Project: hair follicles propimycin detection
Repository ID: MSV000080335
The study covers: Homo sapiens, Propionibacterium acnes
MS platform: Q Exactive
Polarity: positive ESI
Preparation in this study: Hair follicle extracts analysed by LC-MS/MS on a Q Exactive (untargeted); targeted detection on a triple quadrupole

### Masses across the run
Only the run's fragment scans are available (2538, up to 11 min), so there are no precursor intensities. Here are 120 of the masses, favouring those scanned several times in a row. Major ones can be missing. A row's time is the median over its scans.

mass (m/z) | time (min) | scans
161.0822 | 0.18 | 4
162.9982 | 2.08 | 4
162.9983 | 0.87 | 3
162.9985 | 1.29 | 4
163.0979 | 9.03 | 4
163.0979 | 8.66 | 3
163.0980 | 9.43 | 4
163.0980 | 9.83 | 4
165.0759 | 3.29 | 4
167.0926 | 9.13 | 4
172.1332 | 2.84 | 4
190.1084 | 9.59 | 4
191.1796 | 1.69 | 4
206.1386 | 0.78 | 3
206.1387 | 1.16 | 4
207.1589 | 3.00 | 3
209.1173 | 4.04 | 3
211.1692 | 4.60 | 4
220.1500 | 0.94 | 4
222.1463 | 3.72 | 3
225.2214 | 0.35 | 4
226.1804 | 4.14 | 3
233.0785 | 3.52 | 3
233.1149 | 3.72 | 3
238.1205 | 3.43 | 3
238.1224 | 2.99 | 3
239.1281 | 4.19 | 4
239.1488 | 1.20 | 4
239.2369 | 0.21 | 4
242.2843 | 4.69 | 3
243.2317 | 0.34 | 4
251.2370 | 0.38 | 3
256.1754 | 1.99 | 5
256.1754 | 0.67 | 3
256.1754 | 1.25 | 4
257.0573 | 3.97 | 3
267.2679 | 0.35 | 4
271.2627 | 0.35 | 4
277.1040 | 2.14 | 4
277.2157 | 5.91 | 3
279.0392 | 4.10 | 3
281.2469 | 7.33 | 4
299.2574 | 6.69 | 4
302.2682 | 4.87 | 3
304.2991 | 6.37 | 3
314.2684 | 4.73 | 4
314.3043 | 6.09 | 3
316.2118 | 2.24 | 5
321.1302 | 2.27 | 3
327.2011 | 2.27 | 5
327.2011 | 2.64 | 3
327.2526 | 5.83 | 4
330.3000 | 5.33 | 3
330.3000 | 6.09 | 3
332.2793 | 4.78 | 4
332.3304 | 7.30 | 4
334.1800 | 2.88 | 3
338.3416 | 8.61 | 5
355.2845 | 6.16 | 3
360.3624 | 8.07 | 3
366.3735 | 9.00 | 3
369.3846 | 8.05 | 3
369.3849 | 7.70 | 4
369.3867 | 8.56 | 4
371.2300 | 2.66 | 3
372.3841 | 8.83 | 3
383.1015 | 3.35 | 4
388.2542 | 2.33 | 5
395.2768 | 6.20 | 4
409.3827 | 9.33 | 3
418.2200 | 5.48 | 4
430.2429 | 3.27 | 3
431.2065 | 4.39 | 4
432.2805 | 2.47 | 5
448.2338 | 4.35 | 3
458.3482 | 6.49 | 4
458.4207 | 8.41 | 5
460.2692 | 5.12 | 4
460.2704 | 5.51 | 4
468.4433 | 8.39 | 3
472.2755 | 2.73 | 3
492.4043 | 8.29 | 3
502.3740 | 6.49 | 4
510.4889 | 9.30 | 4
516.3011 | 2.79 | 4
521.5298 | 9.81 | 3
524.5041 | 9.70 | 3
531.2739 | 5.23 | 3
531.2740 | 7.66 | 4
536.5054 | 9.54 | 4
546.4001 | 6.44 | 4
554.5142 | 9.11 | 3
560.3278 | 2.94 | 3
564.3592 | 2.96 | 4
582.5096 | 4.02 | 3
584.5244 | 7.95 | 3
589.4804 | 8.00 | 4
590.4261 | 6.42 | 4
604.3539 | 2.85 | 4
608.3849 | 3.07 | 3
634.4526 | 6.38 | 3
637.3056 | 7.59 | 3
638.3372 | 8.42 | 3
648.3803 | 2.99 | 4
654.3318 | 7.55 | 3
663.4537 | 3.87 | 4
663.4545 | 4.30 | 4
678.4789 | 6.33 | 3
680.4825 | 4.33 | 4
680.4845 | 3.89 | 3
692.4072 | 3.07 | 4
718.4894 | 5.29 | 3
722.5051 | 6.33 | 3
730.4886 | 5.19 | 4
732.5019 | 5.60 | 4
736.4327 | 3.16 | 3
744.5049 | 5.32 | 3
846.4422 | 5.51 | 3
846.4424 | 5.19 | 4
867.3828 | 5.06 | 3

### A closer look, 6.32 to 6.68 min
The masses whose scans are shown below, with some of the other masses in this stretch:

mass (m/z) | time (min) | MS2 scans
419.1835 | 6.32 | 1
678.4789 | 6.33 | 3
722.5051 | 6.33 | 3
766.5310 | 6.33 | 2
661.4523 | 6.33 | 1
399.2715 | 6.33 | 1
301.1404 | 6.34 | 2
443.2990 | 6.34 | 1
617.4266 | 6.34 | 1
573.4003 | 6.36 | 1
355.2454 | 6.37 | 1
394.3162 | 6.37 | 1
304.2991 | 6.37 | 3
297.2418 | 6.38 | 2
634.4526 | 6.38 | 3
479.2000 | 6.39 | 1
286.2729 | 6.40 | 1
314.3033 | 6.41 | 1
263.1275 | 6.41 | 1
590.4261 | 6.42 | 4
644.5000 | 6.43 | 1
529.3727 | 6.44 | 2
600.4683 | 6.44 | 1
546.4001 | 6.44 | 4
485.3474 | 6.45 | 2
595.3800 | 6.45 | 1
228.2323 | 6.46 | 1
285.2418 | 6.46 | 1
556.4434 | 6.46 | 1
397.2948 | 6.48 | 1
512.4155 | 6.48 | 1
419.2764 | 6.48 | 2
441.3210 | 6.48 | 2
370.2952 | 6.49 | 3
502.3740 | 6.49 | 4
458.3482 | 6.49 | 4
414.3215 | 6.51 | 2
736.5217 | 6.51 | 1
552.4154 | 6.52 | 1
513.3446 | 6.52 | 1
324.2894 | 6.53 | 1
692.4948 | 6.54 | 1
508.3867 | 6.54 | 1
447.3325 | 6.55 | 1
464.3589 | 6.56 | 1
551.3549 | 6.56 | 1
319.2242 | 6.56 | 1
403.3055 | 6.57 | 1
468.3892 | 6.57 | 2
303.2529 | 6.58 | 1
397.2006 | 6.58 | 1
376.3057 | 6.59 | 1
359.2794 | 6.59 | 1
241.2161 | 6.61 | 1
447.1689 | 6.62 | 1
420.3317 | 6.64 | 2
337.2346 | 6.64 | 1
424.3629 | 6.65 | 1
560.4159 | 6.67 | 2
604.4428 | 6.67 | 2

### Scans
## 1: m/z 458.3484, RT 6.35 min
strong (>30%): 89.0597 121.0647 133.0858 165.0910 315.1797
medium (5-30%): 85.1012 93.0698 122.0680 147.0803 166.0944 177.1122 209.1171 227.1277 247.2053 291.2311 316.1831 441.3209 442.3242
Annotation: Likely formula C25H44O6 ([M+NH4]+, ion C25H48NO6+). (p = 0.99). Class: Benzene and substituted derivatives.
Peak assignments: 85.1012 C6H13+ | 93.0698 C7H9+ | 121.0647 C8H9O+ | 147.0803 C10H11O+ | 165.0910 C10H13O2+ | 209.1171 C12H17O3+ | 227.1277 C12H19O4+ | 247.2053 C17H27O+ | 315.1797 C16H27O6+ (C9H21N lost) | 441.3209 C25H45O6+ (NH3 lost)
Ranked candidates for C25H44O6 [M+NH4]+: CCCCCCC(C)(C)c1ccc(OCCOCCOCCOCCOCCO)cc1: 0.28 | CCCCCCCCCc1ccc(OCCOCCOCCOCCOCCO)cc1: 0.14 | other: 0.58

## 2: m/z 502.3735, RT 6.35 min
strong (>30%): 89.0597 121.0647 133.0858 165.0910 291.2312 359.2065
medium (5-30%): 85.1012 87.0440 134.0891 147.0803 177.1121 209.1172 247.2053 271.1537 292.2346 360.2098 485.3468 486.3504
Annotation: Likely formula C27H48O7 ([M+NH4]+, ion C27H52NO7+). (p = 0.99). Class: Benzene and substituted derivatives.
Peak assignments: 85.1012 C6H13+ | 87.0440 C4H7O2+ | 121.0647 C8H9O+ | 147.0803 C10H11O+ | 165.0910 C10H13O2+ | 209.1172 C12H17O3+ | 247.2053 C17H27O+ | 271.1537 C14H23O5+ | 359.2065 C18H31O7+ (C9H21N lost) | 485.3468 C27H49O7+ (NH3 lost)
Ranked candidates for C27H48O7 [M+NH4]+: CCCCCCC(C)(C)c1ccc(OCCOCCOCCOCCOCCOCCO)cc1: 0.21 | CCCCCCCCCc1ccc(OCCOCCOCCOCCOCCOCCO)cc1: 0.14 | other: 0.65

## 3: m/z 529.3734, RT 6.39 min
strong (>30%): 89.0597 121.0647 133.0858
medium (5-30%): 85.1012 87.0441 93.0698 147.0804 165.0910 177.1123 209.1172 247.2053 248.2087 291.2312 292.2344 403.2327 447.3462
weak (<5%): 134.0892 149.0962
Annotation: Likely formula C29H52O8 ([M+H]+, ion C29H53O8+). (p = 0.99).
Peak assignments: 85.1012 C6H13+ | 87.0441 C4H7O2+ | 93.0698 C7H9+ | 121.0647 C8H9O+ | 147.0804 C10H11O+ | 149.0962 C10H13O+ | 165.0910 C10H13O2+ | 209.1172 C12H17O3+ | 247.2053 C17H27O+ | 291.2312 C19H31O2+ | 403.2327 C20H35O8+ (C9H18 lost) | 447.3462 C28H47O4+
Ranked candidates for C29H52O8 [M+H]+: CCCCCCCCCc1ccc(OCCOCCOCCOCCOCCOCCOCCO)cc1: 0.22 | CCCCCCC(C)(C)c1ccc(OCCOCCOCCOCCOCCOCCOCCO)cc1: 0.15 | other: 0.63

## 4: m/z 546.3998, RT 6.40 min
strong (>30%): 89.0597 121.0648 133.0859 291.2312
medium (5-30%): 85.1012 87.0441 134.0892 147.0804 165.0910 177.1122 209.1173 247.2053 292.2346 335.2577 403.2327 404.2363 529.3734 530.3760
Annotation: Elutes with scan 3, and together they fit one molecule, C29H52O8, as [M+H]+ there and [M+NH4]+ here. [M+NH4]+ of C29H52O8; a weak lead is CCCCCCCCCc1ccc(OCCOCCOCCOCCOCCOCCOCCO)cc1 or something close to it. (p = 0.52). Class: Benzene and substituted derivatives.
Peak assignments: 85.1012 C6H13+ | 87.0441 C4H7O2+ | 121.0648 C8H9O+ | 147.0804 C10H11O+ | 165.0910 C10H13O2+ | 209.1173 C12H17O3+ | 247.2053 C17H27O+ | 291.2312 C19H31O2+ | 403.2327 C20H35O8+ (C9H21N lost) | 529.3734 C29H53O8+ (NH3 lost)
Ranked candidates for C29H52O8 [M+NH4]+: CCCCCCCCCc1ccc(OCCOCCOCCOCCOCCOCCOCCO)cc1: 0.22 | CCCCCCC(C)(C)c1ccc(OCCOCCOCCOCCOCCOCCOCCO)cc1: 0.18 | other: 0.60

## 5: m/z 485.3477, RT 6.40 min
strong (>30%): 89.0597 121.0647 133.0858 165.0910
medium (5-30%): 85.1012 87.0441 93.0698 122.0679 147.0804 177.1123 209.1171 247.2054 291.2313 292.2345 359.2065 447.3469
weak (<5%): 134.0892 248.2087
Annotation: Comes out with scan 2, and the two masses fit one molecule, C27H48O7, as [M+NH4]+ there and [M+H]+ here. [M+H]+ of C27H48O7; a weak lead is CCCCCCCCCc1ccc(OCCOCCOCCOCCOCCOCCO)cc1 or something close to it. (p = 0.51). Class: Benzene and substituted derivatives.
Peak assignments: 85.1012 C6H13+ | 87.0441 C4H7O2+ | 93.0698 C7H9+ | 121.0647 C8H9O+ | 147.0804 C10H11O+ | 165.0910 C10H13O2+ | 209.1171 C12H17O3+ | 247.2054 C17H27O+ | 291.2313 C19H31O2+ (C8H18O5 lost) | 359.2065 C18H31O7+ (C9H18 lost)
Ranked candidates for C27H48O7 [M+H]+: CCCCCCCCCc1ccc(OCCOCCOCCOCCOCCOCCO)cc1: 0.12 | CCCCCCC(C)(C)c1ccc(OCCOCCOCCOCCOCCOCCO)cc1: 0.12 | other: 0.76

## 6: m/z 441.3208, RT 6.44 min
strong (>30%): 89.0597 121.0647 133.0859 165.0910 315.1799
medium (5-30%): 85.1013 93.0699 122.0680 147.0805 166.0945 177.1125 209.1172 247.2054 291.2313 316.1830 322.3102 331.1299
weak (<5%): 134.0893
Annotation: Elutes with scan 1, and the two masses fit one molecule, C25H44O6, as [M+NH4]+ there and [M+H]+ here. So this ion is probably C25H45O6+.
Peak assignments: 85.1013 C6H13+ | 93.0699 C7H9+ | 121.0647 C8H9O+ | 147.0805 C10H11O+ | 165.0910 C10H13O2+ | 209.1172 C12H17O3+ | 247.2054 C17H27O+ (C8H18O5 lost) | 291.2313 C19H31O2+ (C6H14O4 lost) | 315.1799 C16H27O6+ (C9H18 lost)
Ranked candidates for C25H44O6 [M+H]+: CCCCCCC(C)(C)c1ccc(OCCOCCOCCOCCOCCO)cc1: 0.23 | CCCCCCCCCc1ccc(OCCOCCOCCOCCOCCO)cc1: 0.22 | other: 0.55

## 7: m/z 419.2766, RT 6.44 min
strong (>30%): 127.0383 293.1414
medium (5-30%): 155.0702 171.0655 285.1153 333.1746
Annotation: Ion formula probably C23H40NaO5+. This scan alone may not settle the call.

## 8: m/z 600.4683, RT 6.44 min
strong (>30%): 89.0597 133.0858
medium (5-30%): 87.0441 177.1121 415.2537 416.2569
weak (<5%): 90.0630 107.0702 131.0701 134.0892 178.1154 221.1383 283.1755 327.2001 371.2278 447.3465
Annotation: Likely Polidocanol, CCCCCCCCCCCCOCCOCCOCCOCCOCCOCCOCCOCCOCCO or a close isomer (C30H62O10, [M+NH4]+). (p = 0.72). Class: Organooxygen compounds.
Peak assignments: 87.0441 C4H7O2+ | 89.0597 C4H9O2+ | 133.0858 C6H13O3+ | 177.1121 C8H17O4+ | 415.2537 C18H39O10+ (C12H27N lost)

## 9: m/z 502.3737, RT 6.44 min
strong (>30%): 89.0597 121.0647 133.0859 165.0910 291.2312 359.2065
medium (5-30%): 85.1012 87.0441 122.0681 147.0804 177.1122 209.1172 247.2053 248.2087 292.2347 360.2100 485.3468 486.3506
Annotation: Elutes with scan 5, and the two masses fit one molecule, C27H48O7, as [M+H]+ there and [M+NH4]+ here. The ion is then C27H52NO7+.
Peak assignments: 85.1012 C6H13+ | 87.0441 C4H7O2+ | 121.0647 C8H9O+ | 147.0804 C10H11O+ | 165.0910 C10H13O2+ | 209.1172 C12H17O3+ | 247.2053 C17H27O+ | 359.2065 C18H31O7+ (C9H21N lost) | 485.3468 C27H49O7+ (NH3 lost)
Ranked candidates for C27H48O7 [M+NH4]+: CCCCCCC(C)(C)c1ccc(OCCOCCOCCOCCOCCOCCO)cc1: 0.21 | CCCCCCCCCc1ccc(OCCOCCOCCOCCOCCOCCO)cc1: 0.14 | other: 0.65

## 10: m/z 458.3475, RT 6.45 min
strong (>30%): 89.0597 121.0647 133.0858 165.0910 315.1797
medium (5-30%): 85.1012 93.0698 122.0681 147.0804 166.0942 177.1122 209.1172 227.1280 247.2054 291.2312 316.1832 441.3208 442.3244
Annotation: Likely formula C25H44O6 ([M+NH4]+, ion C25H48NO6+). (p = 0.99). Class: Benzene and substituted derivatives.
Peak assignments: 85.1012 C6H13+ | 93.0698 C7H9+ | 121.0647 C8H9O+ | 147.0804 C10H11O+ | 165.0910 C10H13O2+ | 209.1172 C12H17O3+ | 227.1280 C12H19O4+ | 247.2054 C17H27O+ | 315.1797 C16H27O6+ (C9H21N lost) | 441.3208 C25H45O6+ (NH3 lost)
Ranked candidates for C25H44O6 [M+NH4]+: CCCCCCC(C)(C)c1ccc(OCCOCCOCCOCCOCCO)cc1: 0.28 | CCCCCCCCCc1ccc(OCCOCCOCCOCCOCCO)cc1: 0.14 | other: 0.58

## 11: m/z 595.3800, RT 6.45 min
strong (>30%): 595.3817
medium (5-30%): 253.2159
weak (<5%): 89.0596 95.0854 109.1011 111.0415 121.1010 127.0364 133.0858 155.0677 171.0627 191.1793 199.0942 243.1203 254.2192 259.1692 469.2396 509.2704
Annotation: [M+Na]+ of C31H56O9; a weak lead is CCCCCCCCCc1ccc(OCCOCCOCCOCCOCCOCCOCCOCCO)cc1 or something close to it. Another ion of the same compound would help confirm this. (p = 0.50).
Peak assignments: 95.0854 C7H11+ | 109.1011 C8H13+ | 111.0415 C4H8NaO2+ | 127.0364 C4H8NaO3+ | 155.0677 C6H12NaO3+ | 171.0627 C6H12NaO4+ | 191.1793 C14H23+ | 199.0942 C8H16NaO4+ | 243.1203 C10H20NaO5+ | 253.2159 C16H29O2+ | 259.1692 C17H23O2+ | 469.2396 C22H38NaO9+ (C9H18 lost) | 509.2704 C25H42NaO9+ (C6H14 lost) | 595.3817 C31H56NaO9+ (precursor)

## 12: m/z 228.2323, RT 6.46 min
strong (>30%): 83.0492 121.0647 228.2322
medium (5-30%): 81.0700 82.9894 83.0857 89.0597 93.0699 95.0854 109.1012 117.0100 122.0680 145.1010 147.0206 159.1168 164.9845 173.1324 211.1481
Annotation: Ion formula probably C14H30NO+. (p = 0.86).
Peak assignments: 81.0700 C6H9+ | 83.0492 C5H7O+ | 83.0857 C6H11+ (C8H19NO lost) | 93.0699 C7H9+ | 95.0854 C7H11+ | 109.1012 C8H13+ | 228.2322 C14H30NO+ (precursor)

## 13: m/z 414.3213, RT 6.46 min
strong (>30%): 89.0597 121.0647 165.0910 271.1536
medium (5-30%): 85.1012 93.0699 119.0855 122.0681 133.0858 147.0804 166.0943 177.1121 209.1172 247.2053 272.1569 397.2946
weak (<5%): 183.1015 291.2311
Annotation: Likely formula C23H40O5 ([M+NH4]+, ion C23H44NO5+). (p = 0.98).
Peak assignments: 85.1012 C6H13+ | 93.0699 C7H9+ | 119.0855 C9H11+ | 121.0647 C8H9O+ | 147.0804 C10H11O+ | 165.0910 C10H13O2+ | 183.1015 C10H15O3+ | 209.1172 C12H17O3+ | 271.1536 C14H23O5+ (C9H21N lost) | 397.2946 C23H41O5+ (NH3 lost)

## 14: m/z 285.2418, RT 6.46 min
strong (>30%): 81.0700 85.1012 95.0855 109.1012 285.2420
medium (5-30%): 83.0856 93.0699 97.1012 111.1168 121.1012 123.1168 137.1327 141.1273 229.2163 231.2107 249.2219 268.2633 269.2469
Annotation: Tentatively the lipid MG 14:0 (C17H34O4, [M+H-H2O]+). (p = 0.66).
Peak assignments: 81.0700 C6H9+ | 83.0856 C6H11+ | 85.1012 C6H13+ | 93.0699 C7H9+ | 95.0855 C7H11+ (C10H22O3 lost) | 97.1012 C7H13+ (C10H20O3 lost) | 109.1012 C8H13+ (C9H20O3 lost) | 111.1168 C8H15+ (C9H18O3 lost) | 137.1327 C10H17+ (C7H16O3 lost) | 141.1273 C9H17O+ (C8H16O2 lost) | 229.2163 C14H29O2+ (C3H4O lost) | 231.2107 C17H27+ (3 H2O lost) | 249.2219 C17H29O+ (2 H2O lost) | 285.2420 C17H33O3+ (precursor)

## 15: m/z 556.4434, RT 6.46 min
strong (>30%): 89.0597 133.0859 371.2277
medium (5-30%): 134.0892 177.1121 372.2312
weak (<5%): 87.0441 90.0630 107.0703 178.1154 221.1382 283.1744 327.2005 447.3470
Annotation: Likely Octaethylene glycol monododecyl ether, CCCCCCCCCCCCOCCOCCOCCOCCOCCOCCOCCOCCO or a close isomer (C28H58O9, [M+NH4]+). (p = 0.74). Class: Organooxygen compounds.
Peak assignments: 87.0441 C4H7O2+ | 89.0597 C4H9O2+ | 133.0859 C6H13O3+ | 177.1121 C8H17O4+ | 283.1744 C12H27O7+ | 371.2277 C16H35O9+ (C12H27N lost)

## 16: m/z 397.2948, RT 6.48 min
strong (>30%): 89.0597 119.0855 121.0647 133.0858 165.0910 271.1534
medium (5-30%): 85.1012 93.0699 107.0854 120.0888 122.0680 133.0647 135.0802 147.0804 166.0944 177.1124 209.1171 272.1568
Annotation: Comes out with scan 13, and together they fit one molecule, C23H40O5, as [M+NH4]+ there and [M+H]+ here. So this ion is probably C23H41O5+.
Peak assignments: 85.1012 C6H13+ | 93.0699 C7H9+ | 107.0854 C8H11+ | 119.0855 C9H11+ | 121.0647 C8H9O+ | 133.0647 C9H9O+ | 135.0802 C9H11O+ | 147.0804 C10H11O+ | 165.0910 C10H13O2+ | 209.1171 C12H17O3+ (C11H24O2 lost) | 271.1534 C14H23O5+ (C9H18 lost)
Ranked candidates for C23H40O5 [M+H]+: CCCCCCC(C)(C)c1ccc(OCCOCCOCCOCCO)cc1: 0.25 | nonoxynol 4, CCCCCCCCCc1ccc(OCCOCCOCCOCCO)cc1: 0.19 | other: 0.56

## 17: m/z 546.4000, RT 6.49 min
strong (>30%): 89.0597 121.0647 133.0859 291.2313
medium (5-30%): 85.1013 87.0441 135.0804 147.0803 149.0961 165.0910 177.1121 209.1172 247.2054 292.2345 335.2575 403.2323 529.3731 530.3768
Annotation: Elutes with scan 3, and together they fit one molecule, C29H52O8, as [M+H]+ there and [M+NH4]+ here. [M+NH4]+ of C29H52O8; a weak lead is CCCCCCCCCc1ccc(OCCOCCOCCOCCOCCOCCOCCO)cc1 or something close to it. (p = 0.52). Class: Benzene and substituted derivatives.
Peak assignments: 85.1013 C6H13+ | 87.0441 C4H7O2+ | 121.0647 C8H9O+ | 135.0804 C9H11O+ | 147.0803 C10H11O+ | 149.0961 C10H13O+ | 165.0910 C10H13O2+ | 209.1172 C12H17O3+ | 247.2054 C17H27O+ | 291.2313 C19H31O2+ | 403.2323 C20H35O8+ (C9H21N lost) | 529.3731 C29H53O8+ (NH3 lost)
Ranked candidates for C29H52O8 [M+NH4]+: CCCCCCCCCc1ccc(OCCOCCOCCOCCOCCOCCOCCO)cc1: 0.22 | CCCCCCC(C)(C)c1ccc(OCCOCCOCCOCCOCCOCCOCCO)cc1: 0.18 | other: 0.60

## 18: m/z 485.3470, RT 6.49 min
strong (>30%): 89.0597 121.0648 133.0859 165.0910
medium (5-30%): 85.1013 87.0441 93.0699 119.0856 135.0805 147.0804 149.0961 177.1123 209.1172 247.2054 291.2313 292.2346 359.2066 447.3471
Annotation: Elutes with scan 2, and the two masses fit one molecule, C27H48O7, as [M+NH4]+ there and [M+H]+ here. [M+H]+ of C27H48O7; a weak lead is CCCCCCCCCc1ccc(OCCOCCOCCOCCOCCOCCO)cc1 or something close to it. (p = 0.51). Class: Benzene and substituted derivatives.
Peak assignments: 85.1013 C6H13+ | 87.0441 C4H7O2+ | 93.0699 C7H9+ | 119.0856 C9H11+ | 121.0648 C8H9O+ | 135.0805 C9H11O+ | 147.0804 C10H11O+ | 149.0961 C10H13O+ | 165.0910 C10H13O2+ | 209.1172 C12H17O3+ | 247.2054 C17H27O+ | 291.2313 C19H31O2+ (C8H18O5 lost) | 359.2066 C18H31O7+ (C9H18 lost)
Ranked candidates for C27H48O7 [M+H]+: CCCCCCCCCc1ccc(OCCOCCOCCOCCOCCOCCO)cc1: 0.12 | CCCCCCC(C)(C)c1ccc(OCCOCCOCCOCCOCCOCCO)cc1: 0.12 | other: 0.76

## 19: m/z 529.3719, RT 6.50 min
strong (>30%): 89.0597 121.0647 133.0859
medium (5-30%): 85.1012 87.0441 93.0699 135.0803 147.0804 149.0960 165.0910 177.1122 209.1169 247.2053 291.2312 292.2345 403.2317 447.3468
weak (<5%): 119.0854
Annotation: Appears at about the same time as scan 4, and together they fit one molecule, C29H52O8, as [M+NH4]+ there and [M+H]+ here. So this ion is probably C29H53O8+.
Peak assignments: 85.1012 C6H13+ | 87.0441 C4H7O2+ | 93.0699 C7H9+ | 119.0854 C9H11+ | 121.0647 C8H9O+ | 135.0803 C9H11O+ | 147.0804 C10H11O+ | 149.0960 C10H13O+ | 165.0910 C10H13O2+ | 209.1169 C12H17O3+ | 247.2053 C17H27O+ | 291.2312 C19H31O2+ | 403.2317 C20H35O8+ (C9H18 lost) | 447.3468 C28H47O4+
Ranked candidates for C29H52O8 [M+H]+: CCCCCCCCCc1ccc(OCCOCCOCCOCCOCCOCCOCCO)cc1: 0.22 | CCCCCCC(C)(C)c1ccc(OCCOCCOCCOCCOCCOCCOCCO)cc1: 0.15 | other: 0.63

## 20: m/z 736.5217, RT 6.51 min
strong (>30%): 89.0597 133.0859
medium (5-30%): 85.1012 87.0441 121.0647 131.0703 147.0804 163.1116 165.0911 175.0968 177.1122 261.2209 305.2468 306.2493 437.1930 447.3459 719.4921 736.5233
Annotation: Likely formula C38H70O12 ([M+NH4]+, ion C38H74NO12+). (p = 0.80). Class: Phenol ethers.
Peak assignments: 85.1012 C6H13+ | 87.0441 C4H7O2+ | 89.0597 C4H9O2+ | 121.0647 C8H9O+ | 131.0703 C6H11O3+ | 133.0859 C6H13O3+ | 147.0804 C10H11O+ | 163.1116 C11H15O+ | 165.0911 C10H13O2+ | 175.0968 C8H15O4+ | 177.1122 C8H17O4+ | 261.2209 C18H29O+ | 305.2468 C20H33O2+ | 719.4921 C38H71O12+ (NH3 lost) | 736.5233 C38H74NO12+ (precursor)
Ranked candidates for C38H70O12 [M+NH4]+: CCCCCCCCCCc1ccc(OCCOCCOCCOCCOCCOCCOCCOCCOCCOCCOCCO)cc1 (in silico): 0.12 | other: 0.88

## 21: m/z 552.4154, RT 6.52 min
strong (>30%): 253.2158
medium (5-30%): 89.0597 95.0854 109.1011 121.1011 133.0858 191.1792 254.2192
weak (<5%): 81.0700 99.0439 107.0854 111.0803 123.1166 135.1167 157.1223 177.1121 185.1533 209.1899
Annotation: Formula candidates: C32H59NO4P+, score 0.20; C34H54N3O3+, score 0.20. By mass alone: 109.1011 C8H13+, 95.0854 C7H11+, 89.0597 C4H9O2+.

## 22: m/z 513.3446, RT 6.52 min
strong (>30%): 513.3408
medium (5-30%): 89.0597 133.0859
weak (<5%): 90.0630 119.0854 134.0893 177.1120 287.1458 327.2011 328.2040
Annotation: By mass alone: 119.0854 C9H11+, 89.0597 C4H9O2+.

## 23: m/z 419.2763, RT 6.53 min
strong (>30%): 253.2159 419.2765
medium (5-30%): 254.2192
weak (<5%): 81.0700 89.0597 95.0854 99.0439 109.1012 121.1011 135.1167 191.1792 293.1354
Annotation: Elutes with scan 13, and together they fit one molecule, C23H40O5, as [M+NH4]+ there and [M+Na]+ here. So this ion is probably C23H40NaO5+.
Peak assignments: 191.1792 C14H23+ | 253.2159 C16H29O2+ (C7H11NaO3 lost) | 419.2765 C23H40NaO5+ (precursor)

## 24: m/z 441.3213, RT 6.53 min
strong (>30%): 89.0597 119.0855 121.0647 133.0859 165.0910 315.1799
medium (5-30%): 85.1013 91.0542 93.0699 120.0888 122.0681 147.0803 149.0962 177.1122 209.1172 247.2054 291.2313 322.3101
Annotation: Elutes with scan 1, and together they fit one molecule, C25H44O6, as [M+NH4]+ there and [M+H]+ here. So this ion is probably C25H45O6+.
Peak assignments: 85.1013 C6H13+ | 91.0542 C7H7+ | 93.0699 C7H9+ | 119.0855 C9H11+ | 121.0647 C8H9O+ | 147.0803 C10H11O+ | 149.0962 C10H13O+ | 165.0910 C10H13O2+ | 209.1172 C12H17O3+ | 247.2054 C17H27O+ (C8H18O5 lost) | 291.2313 C19H31O2+ (C6H14O4 lost) | 315.1799 C16H27O6+ (C9H18 lost)
Ranked candidates for C25H44O6 [M+H]+: CCCCCCC(C)(C)c1ccc(OCCOCCOCCOCCOCCO)cc1: 0.23 | CCCCCCCCCc1ccc(OCCOCCOCCOCCOCCO)cc1: 0.22 | other: 0.55

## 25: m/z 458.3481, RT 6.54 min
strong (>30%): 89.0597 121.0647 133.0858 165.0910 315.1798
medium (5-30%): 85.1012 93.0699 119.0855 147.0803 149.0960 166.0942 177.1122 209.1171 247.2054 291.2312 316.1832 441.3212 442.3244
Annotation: Likely formula C25H44O6 ([M+NH4]+, ion C25H48NO6+). (p = 0.99). Class: Benzene and substituted derivatives.
Peak assignments: 85.1012 C6H13+ | 93.0699 C7H9+ | 119.0855 C9H11+ | 121.0647 C8H9O+ | 147.0803 C10H11O+ | 149.0960 C10H13O+ | 165.0910 C10H13O2+ | 209.1171 C12H17O3+ | 247.2054 C17H27O+ | 315.1798 C16H27O6+ (C9H21N lost) | 441.3212 C25H45O6+ (NH3 lost)
Ranked candidates for C25H44O6 [M+NH4]+: CCCCCCC(C)(C)c1ccc(OCCOCCOCCOCCOCCO)cc1: 0.28 | CCCCCCCCCc1ccc(OCCOCCOCCOCCOCCO)cc1: 0.14 | other: 0.58

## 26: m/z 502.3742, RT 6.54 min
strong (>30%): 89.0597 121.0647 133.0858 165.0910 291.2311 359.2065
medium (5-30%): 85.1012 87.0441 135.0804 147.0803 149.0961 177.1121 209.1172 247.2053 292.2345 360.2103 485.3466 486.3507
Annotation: Elutes with scan 5, and together they fit one molecule, C27H48O7, as [M+H]+ there and [M+NH4]+ here. The ion is then C27H52NO7+.
Peak assignments: 85.1012 C6H13+ | 87.0441 C4H7O2+ | 121.0647 C8H9O+ | 135.0804 C9H11O+ | 147.0803 C10H11O+ | 149.0961 C10H13O+ | 165.0910 C10H13O2+ | 209.1172 C12H17O3+ | 247.2053 C17H27O+ | 359.2065 C18H31O7+ (C9H21N lost) | 485.3466 C27H49O7+ (NH3 lost)
Ranked candidates for C27H48O7 [M+NH4]+: CCCCCCC(C)(C)c1ccc(OCCOCCOCCOCCOCCOCCO)cc1: 0.21 | CCCCCCCCCc1ccc(OCCOCCOCCOCCOCCOCCO)cc1: 0.14 | other: 0.65

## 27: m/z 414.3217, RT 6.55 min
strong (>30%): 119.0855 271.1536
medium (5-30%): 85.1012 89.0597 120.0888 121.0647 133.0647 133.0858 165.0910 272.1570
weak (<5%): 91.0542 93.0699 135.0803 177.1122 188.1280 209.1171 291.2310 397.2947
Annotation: [M+NH4]+ of C23H40O5; a weak lead is nonoxynol 4, CCCCCCCCCc1ccc(OCCOCCOCCOCCO)cc1 or something close to it. (p = 0.50).
Peak assignments: 85.1012 C6H13+ | 119.0855 C9H11+ | 121.0647 C8H9O+ | 133.0647 C9H9O+ | 135.0803 C9H11O+ | 165.0910 C10H13O2+ | 188.1280 C9H18NO3+ | 209.1171 C12H17O3+ | 271.1536 C14H23O5+ (C9H21N lost)
Ranked candidates for C23H40O5 [M+NH4]+: nonoxynol 4, CCCCCCCCCc1ccc(OCCOCCOCCOCCO)cc1: 0.08 | CCCCCCC(C)(C)c1ccc(OCCOCCOCCOCCO)cc1: 0.05 | other: 0.87

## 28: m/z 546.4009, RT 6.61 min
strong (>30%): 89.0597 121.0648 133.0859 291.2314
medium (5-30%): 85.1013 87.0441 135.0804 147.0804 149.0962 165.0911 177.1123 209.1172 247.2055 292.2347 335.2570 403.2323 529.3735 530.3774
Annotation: This mass peaks at the same time as that of scan 3, and together they fit one molecule, C29H52O8, as [M+H]+ there and [M+NH4]+ here. [M+NH4]+ of C29H52O8; a weak lead is CCCCCCCCCc1ccc(OCCOCCOCCOCCOCCOCCOCCO)cc1 or something close to it. (p = 0.52). Class: Benzene and substituted derivatives.
Peak assignments: 85.1013 C6H13+ | 87.0441 C4H7O2+ | 121.0648 C8H9O+ | 135.0804 C9H11O+ | 147.0804 C10H11O+ | 149.0962 C10H13O+ | 165.0911 C10H13O2+ | 209.1172 C12H17O3+ | 247.2055 C17H27O+ | 291.2314 C19H31O2+ | 403.2323 C20H35O8+ (C9H21N lost) | 529.3735 C29H53O8+ (NH3 lost)
Ranked candidates for C29H52O8 [M+NH4]+: CCCCCCCCCc1ccc(OCCOCCOCCOCCOCCOCCOCCO)cc1: 0.22 | CCCCCCC(C)(C)c1ccc(OCCOCCOCCOCCOCCOCCOCCO)cc1: 0.18 | other: 0.60

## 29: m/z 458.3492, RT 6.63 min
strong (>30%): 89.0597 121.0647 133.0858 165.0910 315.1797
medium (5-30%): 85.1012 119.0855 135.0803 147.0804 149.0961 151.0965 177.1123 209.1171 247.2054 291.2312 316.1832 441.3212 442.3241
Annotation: Likely formula C25H44O6 ([M+NH4]+, ion C25H48NO6+). (p = 0.98). Class: Benzene and substituted derivatives.
Peak assignments: 85.1012 C6H13+ | 119.0855 C9H11+ | 121.0647 C8H9O+ | 135.0803 C9H11O+ | 147.0804 C10H11O+ | 149.0961 C10H13O+ | 151.0965 C6H15O4+ | 165.0910 C10H13O2+ | 209.1171 C12H17O3+ | 247.2054 C17H27O+ | 315.1797 C16H27O6+ (C9H21N lost) | 441.3212 C25H45O6+ (NH3 lost)
Ranked candidates for C25H44O6 [M+NH4]+: CCCCCCC(C)(C)c1ccc(OCCOCCOCCOCCOCCO)cc1: 0.28 | CCCCCCCCCc1ccc(OCCOCCOCCOCCOCCO)cc1: 0.14 | other: 0.58

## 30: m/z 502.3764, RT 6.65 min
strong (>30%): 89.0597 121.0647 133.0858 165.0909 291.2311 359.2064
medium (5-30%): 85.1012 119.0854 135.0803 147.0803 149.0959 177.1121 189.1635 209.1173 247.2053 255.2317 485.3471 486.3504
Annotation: This mass peaks at the same time as that of scan 5, and together they fit one molecule, C27H48O7, as [M+H]+ there and [M+NH4]+ here. So this ion is probably C27H52NO7+.
Peak assignments: 85.1012 C6H13+ | 119.0854 C9H11+ | 121.0647 C8H9O+ | 135.0803 C9H11O+ | 147.0803 C10H11O+ | 149.0959 C10H13O+ | 165.0909 C10H13O2+ | 189.1635 C14H21+ | 209.1173 C12H17O3+ | 247.2053 C17H27O+ | 255.2317 C16H31O2+ | 359.2064 C18H31O7+ (C9H21N lost) | 485.3471 C27H49O7+ (NH3 lost)
Ranked candidates for C27H48O7 [M+NH4]+: CCCCCCC(C)(C)c1ccc(OCCOCCOCCOCCOCCOCCO)cc1: 0.21 | CCCCCCCCCc1ccc(OCCOCCOCCOCCOCCOCCO)cc1: 0.14 | other: 0.65

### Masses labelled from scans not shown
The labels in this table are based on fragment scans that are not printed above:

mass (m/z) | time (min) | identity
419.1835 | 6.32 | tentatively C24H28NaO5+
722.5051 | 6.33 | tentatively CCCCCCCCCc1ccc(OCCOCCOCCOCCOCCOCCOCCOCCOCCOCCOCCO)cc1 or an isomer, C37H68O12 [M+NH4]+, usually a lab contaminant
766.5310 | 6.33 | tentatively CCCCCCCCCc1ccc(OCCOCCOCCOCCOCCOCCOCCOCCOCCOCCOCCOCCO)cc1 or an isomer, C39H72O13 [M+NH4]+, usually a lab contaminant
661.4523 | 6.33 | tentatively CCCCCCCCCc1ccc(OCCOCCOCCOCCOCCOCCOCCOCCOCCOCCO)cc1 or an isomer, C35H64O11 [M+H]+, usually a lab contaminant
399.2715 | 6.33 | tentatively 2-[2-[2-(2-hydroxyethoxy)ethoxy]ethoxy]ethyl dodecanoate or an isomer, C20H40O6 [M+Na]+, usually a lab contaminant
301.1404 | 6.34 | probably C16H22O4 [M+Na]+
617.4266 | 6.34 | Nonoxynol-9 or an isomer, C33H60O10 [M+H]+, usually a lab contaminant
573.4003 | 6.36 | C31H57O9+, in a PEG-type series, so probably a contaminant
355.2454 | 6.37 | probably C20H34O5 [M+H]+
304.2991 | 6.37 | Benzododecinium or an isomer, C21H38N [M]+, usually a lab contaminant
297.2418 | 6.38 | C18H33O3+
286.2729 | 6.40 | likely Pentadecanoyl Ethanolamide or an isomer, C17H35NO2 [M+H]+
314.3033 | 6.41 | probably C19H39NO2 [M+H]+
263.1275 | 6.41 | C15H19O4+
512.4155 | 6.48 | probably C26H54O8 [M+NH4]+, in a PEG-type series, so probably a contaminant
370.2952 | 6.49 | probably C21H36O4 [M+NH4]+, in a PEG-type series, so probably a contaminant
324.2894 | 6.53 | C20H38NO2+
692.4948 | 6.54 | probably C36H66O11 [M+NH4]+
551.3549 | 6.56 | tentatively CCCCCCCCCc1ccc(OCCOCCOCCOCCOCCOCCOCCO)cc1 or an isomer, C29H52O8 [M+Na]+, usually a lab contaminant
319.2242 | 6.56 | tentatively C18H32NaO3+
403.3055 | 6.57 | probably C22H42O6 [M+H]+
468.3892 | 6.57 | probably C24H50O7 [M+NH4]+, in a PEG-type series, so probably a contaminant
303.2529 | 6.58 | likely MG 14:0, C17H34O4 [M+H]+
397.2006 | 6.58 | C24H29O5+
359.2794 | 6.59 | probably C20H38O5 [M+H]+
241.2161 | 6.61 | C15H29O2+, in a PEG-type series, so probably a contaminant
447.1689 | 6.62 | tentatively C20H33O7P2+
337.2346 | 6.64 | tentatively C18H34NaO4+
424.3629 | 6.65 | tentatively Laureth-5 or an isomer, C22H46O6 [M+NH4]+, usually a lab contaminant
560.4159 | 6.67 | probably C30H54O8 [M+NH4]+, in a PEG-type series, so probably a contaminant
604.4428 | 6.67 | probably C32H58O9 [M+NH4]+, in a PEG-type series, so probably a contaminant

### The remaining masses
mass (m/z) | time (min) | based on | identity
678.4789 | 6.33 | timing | probably [M+NH4]+ of the molecule that gives 661.4523 (C35H64O11), usually a lab contaminant
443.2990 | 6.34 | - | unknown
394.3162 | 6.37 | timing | probably [M+NH4]+ of the molecule that gives 399.2715 (C20H40O6), usually a lab contaminant
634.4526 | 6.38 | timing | probably [M+NH4]+ of the molecule that gives 617.4266 (Nonoxynol-9 or an isomer), usually a lab contaminant
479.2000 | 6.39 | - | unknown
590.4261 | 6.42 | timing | probably [M+NH4]+ of the molecule that gives 595.3800 (tentatively CCCCCCCCCc1ccc(OCCOCCOCCOCCOCCOCCOCCOCCO)cc1 or an isomer), usually a lab contaminant
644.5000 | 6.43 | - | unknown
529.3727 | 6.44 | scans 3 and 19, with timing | probably [M+H]+ of the molecule that gives 546.4001 (tentatively CCCCCCCCCc1ccc(OCCOCCOCCOCCOCCOCCOCCO)cc1 or an isomer), usually a lab contaminant
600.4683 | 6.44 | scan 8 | likely Polidocanol or an isomer, C30H62O10 [M+NH4]+, usually a lab contaminant
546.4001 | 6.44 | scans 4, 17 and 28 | tentatively CCCCCCCCCc1ccc(OCCOCCOCCOCCOCCOCCOCCO)cc1 or an isomer, C29H52O8 [M+NH4]+, usually a lab contaminant
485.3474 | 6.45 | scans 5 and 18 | tentatively CCCCCCCCCc1ccc(OCCOCCOCCOCCOCCOCCO)cc1 or an isomer, C27H48O7 [M+H]+, usually a lab contaminant
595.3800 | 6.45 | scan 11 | tentatively CCCCCCCCCc1ccc(OCCOCCOCCOCCOCCOCCOCCOCCO)cc1 or an isomer, C31H56O9 [M+Na]+, usually a lab contaminant
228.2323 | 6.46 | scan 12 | tentatively C14H30NO+
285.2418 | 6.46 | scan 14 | tentatively MG 14:0, C17H34O4 [M+H-H2O]+, though it lies in a PEG-type series
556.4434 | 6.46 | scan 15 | likely Octaethylene glycol monododecyl ether or an isomer, C28H58O9 [M+NH4]+, usually a lab contaminant
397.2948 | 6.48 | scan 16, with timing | probably [M+H]+ of the molecule that gives 414.3215 (tentatively nonoxynol 4 or an isomer), usually a lab contaminant
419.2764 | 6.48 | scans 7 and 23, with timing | probably [M+Na]+ of the molecule that gives 414.3215 (tentatively nonoxynol 4 or an isomer), usually a lab contaminant
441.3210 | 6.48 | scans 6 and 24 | probably C25H44O6 [M+H]+, in a PEG-type series, so probably a contaminant
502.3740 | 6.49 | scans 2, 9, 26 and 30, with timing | probably [M+NH4]+ of the molecule that gives 485.3474 (tentatively CCCCCCCCCc1ccc(OCCOCCOCCOCCOCCOCCO)cc1 or an isomer), usually a lab contaminant
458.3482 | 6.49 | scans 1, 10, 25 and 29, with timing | probably [M+NH4]+ of the molecule that gives 441.3210 (C25H44O6), in a PEG-type series, so probably a contaminant
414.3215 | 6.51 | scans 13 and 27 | tentatively nonoxynol 4 or an isomer, C23H40O5 [M+NH4]+, usually a lab contaminant
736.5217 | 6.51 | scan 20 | probably C38H70O12 [M+NH4]+
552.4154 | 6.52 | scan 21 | unknown
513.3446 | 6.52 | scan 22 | unknown
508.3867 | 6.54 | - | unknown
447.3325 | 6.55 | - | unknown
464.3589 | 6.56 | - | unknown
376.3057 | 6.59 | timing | probably [M+NH4]+ of the molecule that gives 359.2794 (C20H38O5)
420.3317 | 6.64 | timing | probably [M+NH4]+ of the molecule that gives 403.3055 (C22H42O6)

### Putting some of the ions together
- At 6.33 min, 2 masses probably come from one molecule, tentatively CCCCCCCCCc1ccc(OCCOCCOCCOCCOCCOCCOCCOCCOCCOCCO)cc1 or an isomer (C35H64O11), usually a lab contaminant: 661.4523 [M+H]+ and 678.4789 [M+NH4]+.
- At 6.33 min, 2 masses probably come from one molecule, tentatively 2-[2-[2-(2-hydroxyethoxy)ethoxy]ethoxy]ethyl dodecanoate or an isomer (C20H40O6), usually a lab contaminant: 399.2715 [M+Na]+ and 394.3162 [M+NH4]+.
- At 6.34 min, 2 masses probably come from one molecule, Nonoxynol-9 or an isomer (C33H60O10), usually a lab contaminant: 617.4266 [M+H]+ and 634.4526 [M+NH4]+.
- At 6.44 min, 2 masses probably come from one molecule, tentatively CCCCCCCCCc1ccc(OCCOCCOCCOCCOCCOCCOCCO)cc1 or an isomer (C29H52O8), usually a lab contaminant: 546.4001 [M+NH4]+ and 529.3727 [M+H]+.
- At 6.45 min, 2 masses probably come from one molecule, tentatively CCCCCCCCCc1ccc(OCCOCCOCCOCCOCCOCCO)cc1 or an isomer (C27H48O7), usually a lab contaminant: 485.3474 [M+H]+ and 502.3740 [M+NH4]+.
- At 6.45 min, 2 masses probably come from one molecule, tentatively CCCCCCCCCc1ccc(OCCOCCOCCOCCOCCOCCOCCOCCO)cc1 or an isomer (C31H56O9), usually a lab contaminant: 595.3800 [M+Na]+ and 590.4261 [M+NH4]+.
- At 6.48 min, 2 masses probably come from one molecule, C25H44O6, in a PEG-type series, so probably a contaminant: 441.3210 [M+H]+ and 458.3482 [M+NH4]+.
- At 6.51 min, 3 masses probably come from one molecule, tentatively nonoxynol 4 or an isomer (C23H40O5), usually a lab contaminant: 414.3215 [M+NH4]+, 397.2948 [M+H]+ and 419.2764 [M+Na]+.
- At 6.57 min, 2 masses probably come from one molecule, C22H42O6: 403.3055 [M+H]+ and 420.3317 [M+NH4]+.
- At 6.59 min, 2 masses probably come from one molecule, C20H38O5: 359.2794 [M+H]+ and 376.3057 [M+NH4]+.